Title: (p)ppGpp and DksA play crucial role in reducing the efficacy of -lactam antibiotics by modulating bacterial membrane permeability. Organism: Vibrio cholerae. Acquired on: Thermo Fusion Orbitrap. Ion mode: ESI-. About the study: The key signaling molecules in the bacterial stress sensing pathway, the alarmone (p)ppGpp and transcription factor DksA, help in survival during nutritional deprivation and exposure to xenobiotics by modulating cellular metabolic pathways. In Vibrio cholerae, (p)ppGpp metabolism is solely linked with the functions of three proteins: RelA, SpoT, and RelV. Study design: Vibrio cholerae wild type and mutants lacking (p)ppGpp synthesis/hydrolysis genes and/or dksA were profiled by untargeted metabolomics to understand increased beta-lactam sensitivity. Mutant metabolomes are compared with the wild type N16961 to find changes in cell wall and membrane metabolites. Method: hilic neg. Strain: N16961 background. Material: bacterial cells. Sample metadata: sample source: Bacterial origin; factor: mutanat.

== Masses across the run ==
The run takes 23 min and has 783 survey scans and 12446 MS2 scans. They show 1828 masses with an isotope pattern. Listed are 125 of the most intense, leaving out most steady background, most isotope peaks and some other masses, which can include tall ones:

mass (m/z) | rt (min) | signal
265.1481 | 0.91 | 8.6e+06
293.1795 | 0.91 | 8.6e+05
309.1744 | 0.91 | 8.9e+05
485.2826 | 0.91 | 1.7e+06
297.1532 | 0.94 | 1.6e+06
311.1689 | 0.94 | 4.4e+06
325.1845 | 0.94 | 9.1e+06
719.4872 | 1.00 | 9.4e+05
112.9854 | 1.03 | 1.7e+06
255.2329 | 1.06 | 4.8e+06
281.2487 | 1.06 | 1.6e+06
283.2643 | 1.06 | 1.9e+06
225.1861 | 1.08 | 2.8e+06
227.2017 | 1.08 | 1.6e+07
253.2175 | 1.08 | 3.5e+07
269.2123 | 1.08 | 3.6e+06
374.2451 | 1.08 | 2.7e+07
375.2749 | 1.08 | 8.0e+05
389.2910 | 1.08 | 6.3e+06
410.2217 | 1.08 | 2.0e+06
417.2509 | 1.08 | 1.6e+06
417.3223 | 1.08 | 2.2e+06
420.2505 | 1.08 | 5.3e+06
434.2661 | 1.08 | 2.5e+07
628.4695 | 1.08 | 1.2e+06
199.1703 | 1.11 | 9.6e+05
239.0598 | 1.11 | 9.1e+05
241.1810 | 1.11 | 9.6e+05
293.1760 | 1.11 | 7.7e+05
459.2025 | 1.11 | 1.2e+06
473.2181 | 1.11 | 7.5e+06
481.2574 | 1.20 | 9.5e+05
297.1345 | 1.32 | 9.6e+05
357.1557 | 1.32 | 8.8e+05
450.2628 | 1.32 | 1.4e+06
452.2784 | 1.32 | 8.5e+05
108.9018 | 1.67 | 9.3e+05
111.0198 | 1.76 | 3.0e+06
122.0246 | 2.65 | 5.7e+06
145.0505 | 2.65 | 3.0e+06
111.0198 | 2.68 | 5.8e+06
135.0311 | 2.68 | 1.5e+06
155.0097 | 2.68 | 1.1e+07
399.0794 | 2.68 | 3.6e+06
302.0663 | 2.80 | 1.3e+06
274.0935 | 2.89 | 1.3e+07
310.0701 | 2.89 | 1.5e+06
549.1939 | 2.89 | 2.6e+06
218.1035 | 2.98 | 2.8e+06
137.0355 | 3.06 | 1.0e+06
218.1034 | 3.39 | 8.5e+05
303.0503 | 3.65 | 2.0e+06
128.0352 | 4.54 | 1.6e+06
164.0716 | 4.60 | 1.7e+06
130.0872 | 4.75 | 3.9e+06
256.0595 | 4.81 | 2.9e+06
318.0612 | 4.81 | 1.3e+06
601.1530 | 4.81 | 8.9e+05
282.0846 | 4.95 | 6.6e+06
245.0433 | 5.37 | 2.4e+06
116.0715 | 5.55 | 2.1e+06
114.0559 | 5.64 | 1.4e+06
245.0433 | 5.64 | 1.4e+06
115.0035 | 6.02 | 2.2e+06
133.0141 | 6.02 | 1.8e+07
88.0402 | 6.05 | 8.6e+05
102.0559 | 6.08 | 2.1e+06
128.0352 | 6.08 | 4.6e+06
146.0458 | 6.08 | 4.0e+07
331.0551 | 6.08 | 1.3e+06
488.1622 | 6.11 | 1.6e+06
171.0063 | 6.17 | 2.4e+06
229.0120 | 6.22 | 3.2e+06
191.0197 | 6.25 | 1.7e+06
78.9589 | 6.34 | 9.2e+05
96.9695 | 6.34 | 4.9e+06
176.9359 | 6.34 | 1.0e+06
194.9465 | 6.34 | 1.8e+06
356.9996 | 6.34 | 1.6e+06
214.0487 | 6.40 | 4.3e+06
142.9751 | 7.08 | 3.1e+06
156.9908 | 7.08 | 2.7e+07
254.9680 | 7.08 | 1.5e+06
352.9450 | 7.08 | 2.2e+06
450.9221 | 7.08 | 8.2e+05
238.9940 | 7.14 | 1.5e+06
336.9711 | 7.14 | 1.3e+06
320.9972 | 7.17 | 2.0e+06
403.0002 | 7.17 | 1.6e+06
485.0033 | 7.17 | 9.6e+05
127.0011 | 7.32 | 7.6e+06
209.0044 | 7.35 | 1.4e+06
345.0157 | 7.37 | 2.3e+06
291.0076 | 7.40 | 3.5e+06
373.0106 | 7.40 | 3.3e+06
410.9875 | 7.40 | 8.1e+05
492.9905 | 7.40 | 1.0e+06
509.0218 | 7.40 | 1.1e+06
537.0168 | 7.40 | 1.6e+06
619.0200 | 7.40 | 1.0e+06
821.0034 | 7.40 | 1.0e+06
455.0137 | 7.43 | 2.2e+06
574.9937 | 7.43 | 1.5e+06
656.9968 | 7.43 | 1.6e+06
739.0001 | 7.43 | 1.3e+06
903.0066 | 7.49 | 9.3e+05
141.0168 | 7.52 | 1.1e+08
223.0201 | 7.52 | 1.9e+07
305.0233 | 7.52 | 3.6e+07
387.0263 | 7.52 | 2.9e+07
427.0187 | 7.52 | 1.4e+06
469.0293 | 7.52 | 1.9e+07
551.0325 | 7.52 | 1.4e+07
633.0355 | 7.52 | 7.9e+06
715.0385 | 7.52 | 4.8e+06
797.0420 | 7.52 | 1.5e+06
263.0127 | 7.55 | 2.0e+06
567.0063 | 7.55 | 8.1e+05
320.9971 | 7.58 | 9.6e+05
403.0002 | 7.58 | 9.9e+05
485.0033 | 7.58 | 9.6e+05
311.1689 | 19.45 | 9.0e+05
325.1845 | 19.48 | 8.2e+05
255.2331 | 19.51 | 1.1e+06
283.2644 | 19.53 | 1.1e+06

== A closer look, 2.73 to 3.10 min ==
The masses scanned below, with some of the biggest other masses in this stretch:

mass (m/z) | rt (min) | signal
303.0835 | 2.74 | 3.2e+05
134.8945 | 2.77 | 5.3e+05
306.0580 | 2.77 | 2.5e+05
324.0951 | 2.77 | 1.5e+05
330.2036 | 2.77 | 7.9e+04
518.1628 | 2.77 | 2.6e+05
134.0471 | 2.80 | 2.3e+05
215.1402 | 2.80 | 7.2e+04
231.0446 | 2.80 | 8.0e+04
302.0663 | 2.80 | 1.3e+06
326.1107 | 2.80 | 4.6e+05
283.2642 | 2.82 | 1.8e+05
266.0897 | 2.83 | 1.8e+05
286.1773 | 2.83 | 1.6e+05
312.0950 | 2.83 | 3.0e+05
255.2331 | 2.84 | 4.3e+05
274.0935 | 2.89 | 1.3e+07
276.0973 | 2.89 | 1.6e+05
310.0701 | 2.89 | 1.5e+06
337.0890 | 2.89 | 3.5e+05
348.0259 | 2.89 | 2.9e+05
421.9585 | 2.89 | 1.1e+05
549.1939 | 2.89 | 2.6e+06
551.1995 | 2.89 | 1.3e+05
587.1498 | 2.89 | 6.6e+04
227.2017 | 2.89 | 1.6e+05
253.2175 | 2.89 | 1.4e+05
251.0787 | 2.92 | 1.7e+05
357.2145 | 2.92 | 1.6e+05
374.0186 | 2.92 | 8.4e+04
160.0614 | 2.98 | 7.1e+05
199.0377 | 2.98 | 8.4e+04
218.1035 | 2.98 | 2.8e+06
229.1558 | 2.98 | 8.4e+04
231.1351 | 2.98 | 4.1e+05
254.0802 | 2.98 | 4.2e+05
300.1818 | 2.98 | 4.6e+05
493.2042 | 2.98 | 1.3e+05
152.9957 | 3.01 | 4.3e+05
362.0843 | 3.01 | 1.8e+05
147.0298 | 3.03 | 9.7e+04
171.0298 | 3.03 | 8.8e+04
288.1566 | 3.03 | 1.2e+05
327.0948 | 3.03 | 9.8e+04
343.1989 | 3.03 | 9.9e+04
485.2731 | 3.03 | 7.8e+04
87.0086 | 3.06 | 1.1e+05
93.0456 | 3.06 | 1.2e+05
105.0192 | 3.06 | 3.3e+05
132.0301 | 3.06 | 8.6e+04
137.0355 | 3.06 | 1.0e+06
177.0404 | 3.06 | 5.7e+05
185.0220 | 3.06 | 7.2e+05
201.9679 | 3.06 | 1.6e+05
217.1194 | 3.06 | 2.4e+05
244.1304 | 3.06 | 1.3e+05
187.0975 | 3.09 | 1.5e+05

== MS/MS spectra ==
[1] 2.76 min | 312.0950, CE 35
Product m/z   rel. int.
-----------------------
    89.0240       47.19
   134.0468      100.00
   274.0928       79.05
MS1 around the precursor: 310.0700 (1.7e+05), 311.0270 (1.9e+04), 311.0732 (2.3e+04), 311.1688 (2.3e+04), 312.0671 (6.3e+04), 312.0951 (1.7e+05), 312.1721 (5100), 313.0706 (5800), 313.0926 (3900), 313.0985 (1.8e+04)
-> Composition C11H14N5O6-; not identified further.
Peak assignments: 89.0240: C3H5O3-; 134.0468: C5H4N5- loss of C6H10O6

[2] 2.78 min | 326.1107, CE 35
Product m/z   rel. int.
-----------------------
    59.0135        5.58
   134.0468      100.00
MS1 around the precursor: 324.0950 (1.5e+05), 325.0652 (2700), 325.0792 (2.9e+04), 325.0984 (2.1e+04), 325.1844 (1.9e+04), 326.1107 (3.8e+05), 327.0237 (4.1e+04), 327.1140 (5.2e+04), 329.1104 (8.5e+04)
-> Likely Adenosine, Nc1ncnc2c1ncn2C1OC(CO)C(O)C1O (C10H13N5O4, [M+CH3COO]-). Likely class: Purine nucleosides.
Peak assignments: 59.0135: C2H3O2-; 134.0468: C5H4N5- deprotonated adenine
Chance of each structure for C10H13N5O4 [M+CH3COO]-: Adenosine, Nc1ncnc2c1ncn2C1OC(CO)C(O)C1O (0.72); none of these (0.28)

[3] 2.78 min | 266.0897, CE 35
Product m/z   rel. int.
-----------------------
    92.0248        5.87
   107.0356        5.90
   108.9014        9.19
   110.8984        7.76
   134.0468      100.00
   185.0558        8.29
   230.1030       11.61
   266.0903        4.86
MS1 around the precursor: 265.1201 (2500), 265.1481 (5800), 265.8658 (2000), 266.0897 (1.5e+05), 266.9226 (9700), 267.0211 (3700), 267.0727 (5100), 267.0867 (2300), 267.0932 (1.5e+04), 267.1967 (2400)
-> Appears at about the same time as scan 2, and the two masses fit one molecule, C10H13N5O4, as [M+CH3COO]- there and [M-H]- here. Tentatively Adenosine, Nc1ncnc2c1ncn2C1OC(CO)C(O)C1O or a related isomer (C10H13N5O4, [M-H]-).
Peak assignments: 92.0248: C4H2N3- loss of C6H10N2O4; 107.0356: C4H3N4- loss of C6H9NO4; 134.0468: C5H4N5- loss of C5H8O4; 185.0558: C7H9N2O4- loss of C3H3N3; 266.0903: precursor
Chance of each structure for C10H13N5O4 [M-H]-: Adenosine, Nc1ncnc2c1ncn2C1OC(CO)C(O)C1O (0.47); 4-(6-aminopurin-9-yl)-2-(hydroxymethyl)oxolane-3,4-diol, Nc1ncnc2c1ncn2C1(O)COC(CO)C1O (0.04); none of these (0.49)

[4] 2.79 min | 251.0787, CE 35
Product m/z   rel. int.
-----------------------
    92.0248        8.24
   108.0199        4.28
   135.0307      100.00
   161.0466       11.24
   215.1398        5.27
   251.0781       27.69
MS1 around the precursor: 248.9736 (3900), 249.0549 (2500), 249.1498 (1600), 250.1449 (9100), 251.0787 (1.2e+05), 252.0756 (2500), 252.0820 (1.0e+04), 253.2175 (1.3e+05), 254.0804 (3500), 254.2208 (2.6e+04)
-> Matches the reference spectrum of Deoxyinosine. Formula C10H12N4O4, ion [M-H]-, structure O=c1[nH]cnc2c1ncn2C1CC(O)C(CO)O1. Stereochemistry is not determined.
Peak assignments: 92.0248: C4H2N3- loss of C6H9NO4; 108.0199: C4H2N3O- loss of C6H9NO3; 135.0307: C5H3N4O- loss of C5H8O3; 161.0466: C7H5N4O- loss of C3H6O3; 251.0781: precursor

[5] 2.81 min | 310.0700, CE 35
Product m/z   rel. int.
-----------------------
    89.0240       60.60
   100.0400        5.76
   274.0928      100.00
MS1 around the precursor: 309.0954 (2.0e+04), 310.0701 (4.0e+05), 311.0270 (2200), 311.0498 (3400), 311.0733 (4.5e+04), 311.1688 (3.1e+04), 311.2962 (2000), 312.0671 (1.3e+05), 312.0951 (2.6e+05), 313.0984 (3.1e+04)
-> Likely formula C11H17NO7 ([M+Cl]-, ion C11H17ClNO7-).
Peak assignments: 89.0240: C3H5O3-; 100.0400: C4H6NO2-; 274.0928: C11H16NO7- loss of HCl
Chance of each structure for C11H17NO7 [M+Cl]-: CC(O)=NC1C2OCC(O2)C(O)C1OC(C)C(=O)O (0.48); CC(=O)NC1C2COC(O2)C(O)C1OC(C)C(=O)O (0.03); none of these (0.49)

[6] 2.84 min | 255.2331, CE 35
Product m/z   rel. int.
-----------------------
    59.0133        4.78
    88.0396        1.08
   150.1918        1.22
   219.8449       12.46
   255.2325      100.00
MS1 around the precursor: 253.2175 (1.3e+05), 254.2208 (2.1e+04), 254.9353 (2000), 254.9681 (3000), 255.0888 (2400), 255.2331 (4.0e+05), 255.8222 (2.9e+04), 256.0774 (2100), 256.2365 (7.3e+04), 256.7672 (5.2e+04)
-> Likely formula C16H32O2 ([M-H]-, ion C16H31O2-).

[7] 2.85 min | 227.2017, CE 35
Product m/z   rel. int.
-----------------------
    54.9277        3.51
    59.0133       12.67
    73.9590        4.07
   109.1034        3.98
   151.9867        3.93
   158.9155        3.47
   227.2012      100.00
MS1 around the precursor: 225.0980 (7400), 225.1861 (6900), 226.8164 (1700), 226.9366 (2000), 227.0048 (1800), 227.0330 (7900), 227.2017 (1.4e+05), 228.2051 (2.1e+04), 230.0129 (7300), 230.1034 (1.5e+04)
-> Composition C14H27O2-; not identified further.

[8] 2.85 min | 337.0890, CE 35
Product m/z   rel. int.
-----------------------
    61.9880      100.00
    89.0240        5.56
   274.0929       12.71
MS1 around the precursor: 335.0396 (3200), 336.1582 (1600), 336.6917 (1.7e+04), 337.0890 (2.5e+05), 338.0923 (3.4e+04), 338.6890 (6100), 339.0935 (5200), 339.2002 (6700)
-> Appears at about the same time as scan 5, and the two masses fit one molecule, C11H17NO7, as [M+Cl]- there and [M+NO3]- here. So this ion is probably C11H17N2O10-.
Peak assignments: 89.0240: C3H5O3-

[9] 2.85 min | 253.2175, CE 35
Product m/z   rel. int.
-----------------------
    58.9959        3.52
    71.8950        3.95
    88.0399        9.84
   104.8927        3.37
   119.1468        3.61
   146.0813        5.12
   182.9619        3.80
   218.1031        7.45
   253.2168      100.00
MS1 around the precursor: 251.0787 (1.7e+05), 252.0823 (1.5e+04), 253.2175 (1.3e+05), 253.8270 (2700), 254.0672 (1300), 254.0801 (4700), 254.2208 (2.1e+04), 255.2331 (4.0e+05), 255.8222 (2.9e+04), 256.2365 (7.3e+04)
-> Tentative composition C16H29O2-.

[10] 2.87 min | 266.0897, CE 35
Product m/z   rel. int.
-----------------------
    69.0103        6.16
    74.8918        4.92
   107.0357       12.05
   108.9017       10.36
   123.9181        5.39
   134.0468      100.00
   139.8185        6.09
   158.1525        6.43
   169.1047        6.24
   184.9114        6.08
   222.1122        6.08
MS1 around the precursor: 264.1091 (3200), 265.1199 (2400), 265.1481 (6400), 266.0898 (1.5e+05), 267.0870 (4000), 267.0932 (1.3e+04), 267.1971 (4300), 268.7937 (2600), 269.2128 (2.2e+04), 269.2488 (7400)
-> Comes out with scan 2, and together they fit one molecule, C10H13N5O4, as [M+CH3COO]- there and [M-H]- here. Tentatively Adenosine, Nc1ncnc2c1ncn2C1OC(CO)C(O)C1O (C10H13N5O4, [M-H]-). Likely class: Purine nucleosides. This ion alone may not settle the call.
Peak assignments: 107.0357: C4H3N4- loss of C6H9NO4; 134.0468: C5H4N5- loss of C5H8O4

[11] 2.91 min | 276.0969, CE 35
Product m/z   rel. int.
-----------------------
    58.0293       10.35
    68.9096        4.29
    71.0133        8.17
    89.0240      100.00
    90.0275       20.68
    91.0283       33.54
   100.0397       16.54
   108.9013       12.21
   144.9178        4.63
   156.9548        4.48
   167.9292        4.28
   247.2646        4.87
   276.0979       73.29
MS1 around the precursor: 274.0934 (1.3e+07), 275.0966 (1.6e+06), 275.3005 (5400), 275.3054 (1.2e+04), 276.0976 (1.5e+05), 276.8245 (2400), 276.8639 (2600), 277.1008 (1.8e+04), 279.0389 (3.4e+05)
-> Unassigned.

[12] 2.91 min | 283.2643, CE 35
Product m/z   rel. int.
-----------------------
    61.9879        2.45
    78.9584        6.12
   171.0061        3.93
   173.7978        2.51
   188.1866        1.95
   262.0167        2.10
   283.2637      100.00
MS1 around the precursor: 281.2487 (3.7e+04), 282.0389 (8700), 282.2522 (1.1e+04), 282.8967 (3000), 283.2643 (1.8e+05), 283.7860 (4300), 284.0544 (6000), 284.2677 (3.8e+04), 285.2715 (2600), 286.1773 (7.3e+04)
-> Tentative composition C18H35O2-.

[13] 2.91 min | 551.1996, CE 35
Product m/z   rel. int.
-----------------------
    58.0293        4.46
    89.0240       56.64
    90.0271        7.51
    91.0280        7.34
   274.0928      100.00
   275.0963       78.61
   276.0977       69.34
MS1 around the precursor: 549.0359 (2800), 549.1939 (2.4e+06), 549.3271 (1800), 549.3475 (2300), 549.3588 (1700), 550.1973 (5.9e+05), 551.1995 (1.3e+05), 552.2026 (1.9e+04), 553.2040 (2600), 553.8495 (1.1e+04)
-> Possibly a dimer of the ion at 275.0963. Candidate ion formulas, none certain: C24H31N4O11- 0.43.

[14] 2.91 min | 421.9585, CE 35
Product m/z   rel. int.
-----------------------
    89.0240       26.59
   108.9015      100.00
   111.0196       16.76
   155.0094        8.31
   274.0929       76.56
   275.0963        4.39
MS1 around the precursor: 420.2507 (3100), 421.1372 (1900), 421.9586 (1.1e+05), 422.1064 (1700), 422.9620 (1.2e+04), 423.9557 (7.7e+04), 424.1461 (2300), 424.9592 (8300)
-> Unknown.

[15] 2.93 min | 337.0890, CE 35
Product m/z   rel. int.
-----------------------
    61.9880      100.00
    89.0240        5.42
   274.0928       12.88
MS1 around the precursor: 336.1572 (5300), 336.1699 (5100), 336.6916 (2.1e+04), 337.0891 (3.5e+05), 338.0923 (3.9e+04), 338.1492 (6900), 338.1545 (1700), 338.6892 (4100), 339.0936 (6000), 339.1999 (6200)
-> Elutes with scan 5, and the two masses fit one molecule, C11H17NO7, as [M+Cl]- there and [M+NO3]- here. That would make the ion C11H17N2O10-.
Peak assignments: 89.0240: C3H5O3-

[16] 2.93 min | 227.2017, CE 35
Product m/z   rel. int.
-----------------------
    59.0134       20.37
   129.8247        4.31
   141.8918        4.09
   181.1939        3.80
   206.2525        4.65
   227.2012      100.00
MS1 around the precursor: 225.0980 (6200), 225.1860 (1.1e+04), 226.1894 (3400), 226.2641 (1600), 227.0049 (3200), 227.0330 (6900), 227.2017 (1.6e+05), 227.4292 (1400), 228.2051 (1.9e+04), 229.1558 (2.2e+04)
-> Composition C14H27O2-; not identified further.
Peak assignments: 59.0134: C2H3O2- loss of C12H24; 227.2012: precursor

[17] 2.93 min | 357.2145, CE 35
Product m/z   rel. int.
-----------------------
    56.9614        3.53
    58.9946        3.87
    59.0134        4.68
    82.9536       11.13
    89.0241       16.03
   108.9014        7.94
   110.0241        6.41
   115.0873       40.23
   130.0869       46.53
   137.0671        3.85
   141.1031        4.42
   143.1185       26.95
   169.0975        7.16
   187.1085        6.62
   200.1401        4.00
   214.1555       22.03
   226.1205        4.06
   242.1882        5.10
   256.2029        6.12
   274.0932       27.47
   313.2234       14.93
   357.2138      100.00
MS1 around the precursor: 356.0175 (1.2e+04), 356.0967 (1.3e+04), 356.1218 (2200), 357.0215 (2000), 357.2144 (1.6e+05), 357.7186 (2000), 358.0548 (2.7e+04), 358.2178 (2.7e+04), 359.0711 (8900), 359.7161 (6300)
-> Likely formula C16H30N4O5 ([M-H]-, ion C16H29N4O5-). Likely class: Polypeptides.
Peak assignments: 59.0134: C2H3O2-; 89.0241: C3H5O3-; 110.0241: C5H4NO2-; 115.0873: C5H11N2O-; 130.0869: C6H12NO2-; 141.1031: C7H13N2O-; 143.1185: C7H15N2O-; 169.0975: C8H13N2O2- loss of C8H16N2O3; 187.1085: C8H15N2O3- loss of C8H14N2O2; 200.1401: C9H18N3O2- loss of C7H11NO3; 214.1555: C10H20N3O2- loss of C6H9NO3; 256.2029: C13H26N3O2- loss of C3H3NO3; 313.2234: C15H29N4O3- loss of CO2; 357.2138: precursor

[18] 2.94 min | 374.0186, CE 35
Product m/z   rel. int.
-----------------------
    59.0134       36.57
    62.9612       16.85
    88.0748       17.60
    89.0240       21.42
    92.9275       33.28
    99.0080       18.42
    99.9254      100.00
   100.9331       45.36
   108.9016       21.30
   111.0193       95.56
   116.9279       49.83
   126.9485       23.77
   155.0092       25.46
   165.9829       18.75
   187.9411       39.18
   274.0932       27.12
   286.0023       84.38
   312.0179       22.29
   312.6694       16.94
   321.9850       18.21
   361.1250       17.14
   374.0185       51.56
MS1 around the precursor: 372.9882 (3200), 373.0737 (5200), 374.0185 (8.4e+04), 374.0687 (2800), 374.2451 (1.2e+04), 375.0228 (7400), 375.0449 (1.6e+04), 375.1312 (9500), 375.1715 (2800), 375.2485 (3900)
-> Reads as inorganic or metal-containing ion. This scan alone may not settle the call.

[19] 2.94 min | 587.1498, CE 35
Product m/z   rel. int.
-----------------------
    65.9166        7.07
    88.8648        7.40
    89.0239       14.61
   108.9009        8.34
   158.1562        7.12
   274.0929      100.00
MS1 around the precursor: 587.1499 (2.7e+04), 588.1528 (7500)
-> Candidate ion formulas, none certain: C31H27N2O8S- 0.12.

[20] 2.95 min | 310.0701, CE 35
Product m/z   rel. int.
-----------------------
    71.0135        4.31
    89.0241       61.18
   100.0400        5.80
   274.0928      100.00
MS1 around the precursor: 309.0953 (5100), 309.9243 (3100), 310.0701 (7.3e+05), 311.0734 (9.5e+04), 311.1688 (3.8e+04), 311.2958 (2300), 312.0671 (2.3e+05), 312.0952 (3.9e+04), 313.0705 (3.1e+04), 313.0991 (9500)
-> Likely formula C11H17NO7 ([M+Cl]-, ion C11H17ClNO7-).
Peak assignments: 71.0135: C3H3O2-; 89.0241: C3H5O3-; 100.0400: C4H6NO2-; 274.0928: C11H16NO7- loss of HCl
Chance of each structure for C11H17NO7 [M+Cl]-: CC(O)=NC1C2OCC(O2)C(O)C1OC(C)C(=O)O (0.48); CC(=O)NC1C2COC(O2)C(O)C1OC(C)C(=O)O (0.03); none of these (0.49)

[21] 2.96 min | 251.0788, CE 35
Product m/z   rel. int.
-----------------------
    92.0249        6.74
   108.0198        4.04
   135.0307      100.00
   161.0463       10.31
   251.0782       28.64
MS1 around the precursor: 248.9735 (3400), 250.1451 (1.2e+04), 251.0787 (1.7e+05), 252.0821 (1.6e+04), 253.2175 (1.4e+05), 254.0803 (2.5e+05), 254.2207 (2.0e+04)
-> Composition C10H11N4O4-; not identified further. Likely class: Purine nucleosides.
Peak assignments: 92.0249: C4H2N3- loss of C6H9NO4; 108.0198: C4H2N3O- loss of C6H9NO3; 135.0307: C5H3N4O- loss of C5H8O3; 161.0463: C7H5N4O- loss of C3H6O3; 251.0782: precursor

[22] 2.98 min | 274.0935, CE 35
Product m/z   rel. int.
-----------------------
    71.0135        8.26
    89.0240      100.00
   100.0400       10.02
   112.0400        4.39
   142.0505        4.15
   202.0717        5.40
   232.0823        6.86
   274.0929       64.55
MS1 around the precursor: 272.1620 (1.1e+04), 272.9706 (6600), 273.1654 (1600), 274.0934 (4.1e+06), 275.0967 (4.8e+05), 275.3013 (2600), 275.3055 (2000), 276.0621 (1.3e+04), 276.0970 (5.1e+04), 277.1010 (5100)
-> Elutes with scan 5, and together they fit one molecule, C11H17NO7, as [M+Cl]- there and [M-H]- here. So this ion is probably C11H16NO7-.
Peak assignments: 71.0135: C3H3O2-; 89.0240: C3H5O3- loss of C8H11NO4; 100.0400: C4H6NO2- loss of C7H10O5; 112.0400: C5H6NO2- loss of C6H10O5; 142.0505: C6H8NO3- loss of C5H8O4; 202.0717: C8H12NO5- loss of C3H4O2; 232.0823: C9H14NO6- loss of C2H2O; 274.0929: precursor

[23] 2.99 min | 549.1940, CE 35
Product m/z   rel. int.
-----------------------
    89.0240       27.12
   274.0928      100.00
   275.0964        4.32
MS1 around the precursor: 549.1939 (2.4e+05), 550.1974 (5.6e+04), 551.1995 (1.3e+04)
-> Elutes with scan 5, and together they fit one molecule, C11H17NO7, as [M+Cl]- there and [2M-H]- here. So this ion is probably C22H33N2O14-.
Peak assignments: 89.0240: C3H5O3-; 274.0928: C11H16NO7-

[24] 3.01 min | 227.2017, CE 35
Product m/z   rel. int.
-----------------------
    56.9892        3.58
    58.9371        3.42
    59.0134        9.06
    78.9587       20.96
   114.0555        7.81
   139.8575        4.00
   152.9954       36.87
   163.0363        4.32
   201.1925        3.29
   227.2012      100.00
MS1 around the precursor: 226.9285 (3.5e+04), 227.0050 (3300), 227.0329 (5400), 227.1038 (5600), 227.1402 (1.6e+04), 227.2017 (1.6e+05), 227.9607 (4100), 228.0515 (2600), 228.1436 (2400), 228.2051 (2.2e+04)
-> Tentative composition C14H27O2-.

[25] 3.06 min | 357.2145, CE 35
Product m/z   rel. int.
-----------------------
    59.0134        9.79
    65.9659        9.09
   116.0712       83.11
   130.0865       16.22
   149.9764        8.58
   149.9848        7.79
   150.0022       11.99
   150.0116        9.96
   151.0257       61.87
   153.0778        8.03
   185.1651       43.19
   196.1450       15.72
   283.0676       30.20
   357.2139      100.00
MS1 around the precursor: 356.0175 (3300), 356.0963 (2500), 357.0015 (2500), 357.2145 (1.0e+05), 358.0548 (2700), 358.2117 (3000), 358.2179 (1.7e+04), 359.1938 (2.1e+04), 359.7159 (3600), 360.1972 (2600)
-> Likely formula C16H30N4O5 ([M-H]-, ion C16H29N4O5-).
Peak assignments: 59.0134: C2H3O2-; 116.0712: C5H10NO2-; 130.0865: C6H12NO2-; 151.0257: C5H3N4O2-; 153.0778: C6H9N4O-; 185.1651: C10H21N2O- loss of C6H8N2O4; 196.1450: C10H18N3O- loss of C6H11NO4; 357.2139: precursor
Chance of each structure for C16H30N4O5 [M-H]-: Gln-Leu-Val, CC(C)CC(NC(=O)C(N)CCC(N)=O)C(=O)NC(C(=O)O)C(C)C (0.07); Gln-Ile-Val, CCC(C)C(NC(=O)C(N)CCC(N)=O)C(=O)NC(C(=O)O)C(C)C (0.06); none of these (0.87)

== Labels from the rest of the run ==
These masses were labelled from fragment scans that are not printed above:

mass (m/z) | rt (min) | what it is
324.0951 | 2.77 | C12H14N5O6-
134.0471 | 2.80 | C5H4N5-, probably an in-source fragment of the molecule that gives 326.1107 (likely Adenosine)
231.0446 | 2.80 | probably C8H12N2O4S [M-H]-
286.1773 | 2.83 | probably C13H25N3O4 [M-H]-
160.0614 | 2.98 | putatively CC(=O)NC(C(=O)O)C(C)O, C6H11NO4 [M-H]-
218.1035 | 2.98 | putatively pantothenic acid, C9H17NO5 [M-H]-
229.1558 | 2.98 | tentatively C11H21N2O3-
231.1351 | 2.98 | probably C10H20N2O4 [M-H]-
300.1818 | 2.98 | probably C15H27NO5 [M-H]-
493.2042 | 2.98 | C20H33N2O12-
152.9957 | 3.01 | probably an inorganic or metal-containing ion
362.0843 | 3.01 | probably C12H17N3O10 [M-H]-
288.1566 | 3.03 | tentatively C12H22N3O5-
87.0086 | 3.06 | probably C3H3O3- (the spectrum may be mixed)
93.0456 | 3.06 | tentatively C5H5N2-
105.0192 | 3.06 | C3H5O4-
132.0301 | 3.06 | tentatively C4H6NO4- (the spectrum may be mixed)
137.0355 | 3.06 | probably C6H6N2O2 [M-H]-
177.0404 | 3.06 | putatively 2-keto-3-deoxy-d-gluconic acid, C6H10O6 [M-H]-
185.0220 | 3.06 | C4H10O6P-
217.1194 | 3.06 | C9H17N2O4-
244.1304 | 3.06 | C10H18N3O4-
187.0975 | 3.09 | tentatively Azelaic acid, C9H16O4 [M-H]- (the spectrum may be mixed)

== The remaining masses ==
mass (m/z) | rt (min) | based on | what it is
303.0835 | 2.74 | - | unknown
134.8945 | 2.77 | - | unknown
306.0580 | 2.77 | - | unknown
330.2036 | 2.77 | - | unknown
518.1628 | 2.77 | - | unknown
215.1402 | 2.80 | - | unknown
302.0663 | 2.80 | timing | probably [M+Cl]- of the molecule that gives 326.1107 (likely Adenosine)
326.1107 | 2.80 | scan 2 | likely Adenosine, C10H13N5O4 [M+CH3COO]-
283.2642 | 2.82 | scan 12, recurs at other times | tentatively C18H35O2- (perhaps background, or a peak's tail)
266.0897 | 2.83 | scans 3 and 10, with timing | probably [M-H]- of the molecule that gives 326.1107 (likely Adenosine)
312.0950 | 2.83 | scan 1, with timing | probably [M+HCOO]- of the molecule that gives 326.1107 (likely Adenosine)
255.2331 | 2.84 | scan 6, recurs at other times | probably C16H32O2 [M-H]- (perhaps background, or a peak's tail)
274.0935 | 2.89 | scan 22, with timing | probably [M-H]- of the molecule that gives 310.0701 (C11H17NO7)
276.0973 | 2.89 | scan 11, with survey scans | probably an isotope peak of 274.0935
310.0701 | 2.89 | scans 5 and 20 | probably C11H17NO7 [M+Cl]-
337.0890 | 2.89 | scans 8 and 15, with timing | probably [M+NO3]- of the molecule that gives 310.0701 (C11H17NO7)
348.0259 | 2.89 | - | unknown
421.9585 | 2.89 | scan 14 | unknown
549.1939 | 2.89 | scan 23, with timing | probably [2M-H]- of the molecule that gives 310.0701 (C11H17NO7)
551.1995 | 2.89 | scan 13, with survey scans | probably an isotope peak of 549.1939
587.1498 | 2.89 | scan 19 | unknown
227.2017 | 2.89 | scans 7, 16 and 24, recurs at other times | probably C14H27O2- (perhaps background, or a peak's tail)
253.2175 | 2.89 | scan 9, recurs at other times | tentatively C16H29O2- (perhaps background, or a peak's tail)
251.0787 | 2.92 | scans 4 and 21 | putatively Deoxyinosine, C10H12N4O4 [M-H]-
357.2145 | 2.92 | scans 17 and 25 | probably C16H30N4O5 [M-H]-
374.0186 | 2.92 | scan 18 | probably an inorganic or metal-containing ion
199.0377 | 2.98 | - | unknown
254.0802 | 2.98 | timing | probably [M+Cl]- of the molecule that gives 218.1035 (putatively pantothenic acid)
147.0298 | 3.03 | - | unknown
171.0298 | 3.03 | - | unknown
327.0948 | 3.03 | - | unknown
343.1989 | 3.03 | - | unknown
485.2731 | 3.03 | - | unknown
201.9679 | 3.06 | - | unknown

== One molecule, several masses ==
- At 2.80 min, 5 masses probably come from one molecule, likely Adenosine (C10H13N5O4): 326.1107 [M+CH3COO]-, 266.0897 [M-H]-, 312.0950 [M+HCOO]-, 302.0663 [M+Cl]- and 134.0471 fragment.
- At 2.89 min, 4 masses probably come from one molecule, C11H17NO7: 310.0701 [M+Cl]-, 274.0935 [M-H]-, 337.0890 [M+NO3]- and 549.1939 [2M-H]-.
- At 2.98 min, 2 masses probably come from one molecule, putatively pantothenic acid (C9H17NO5): 218.1035 [M-H]- and 254.0802 [M+Cl]-.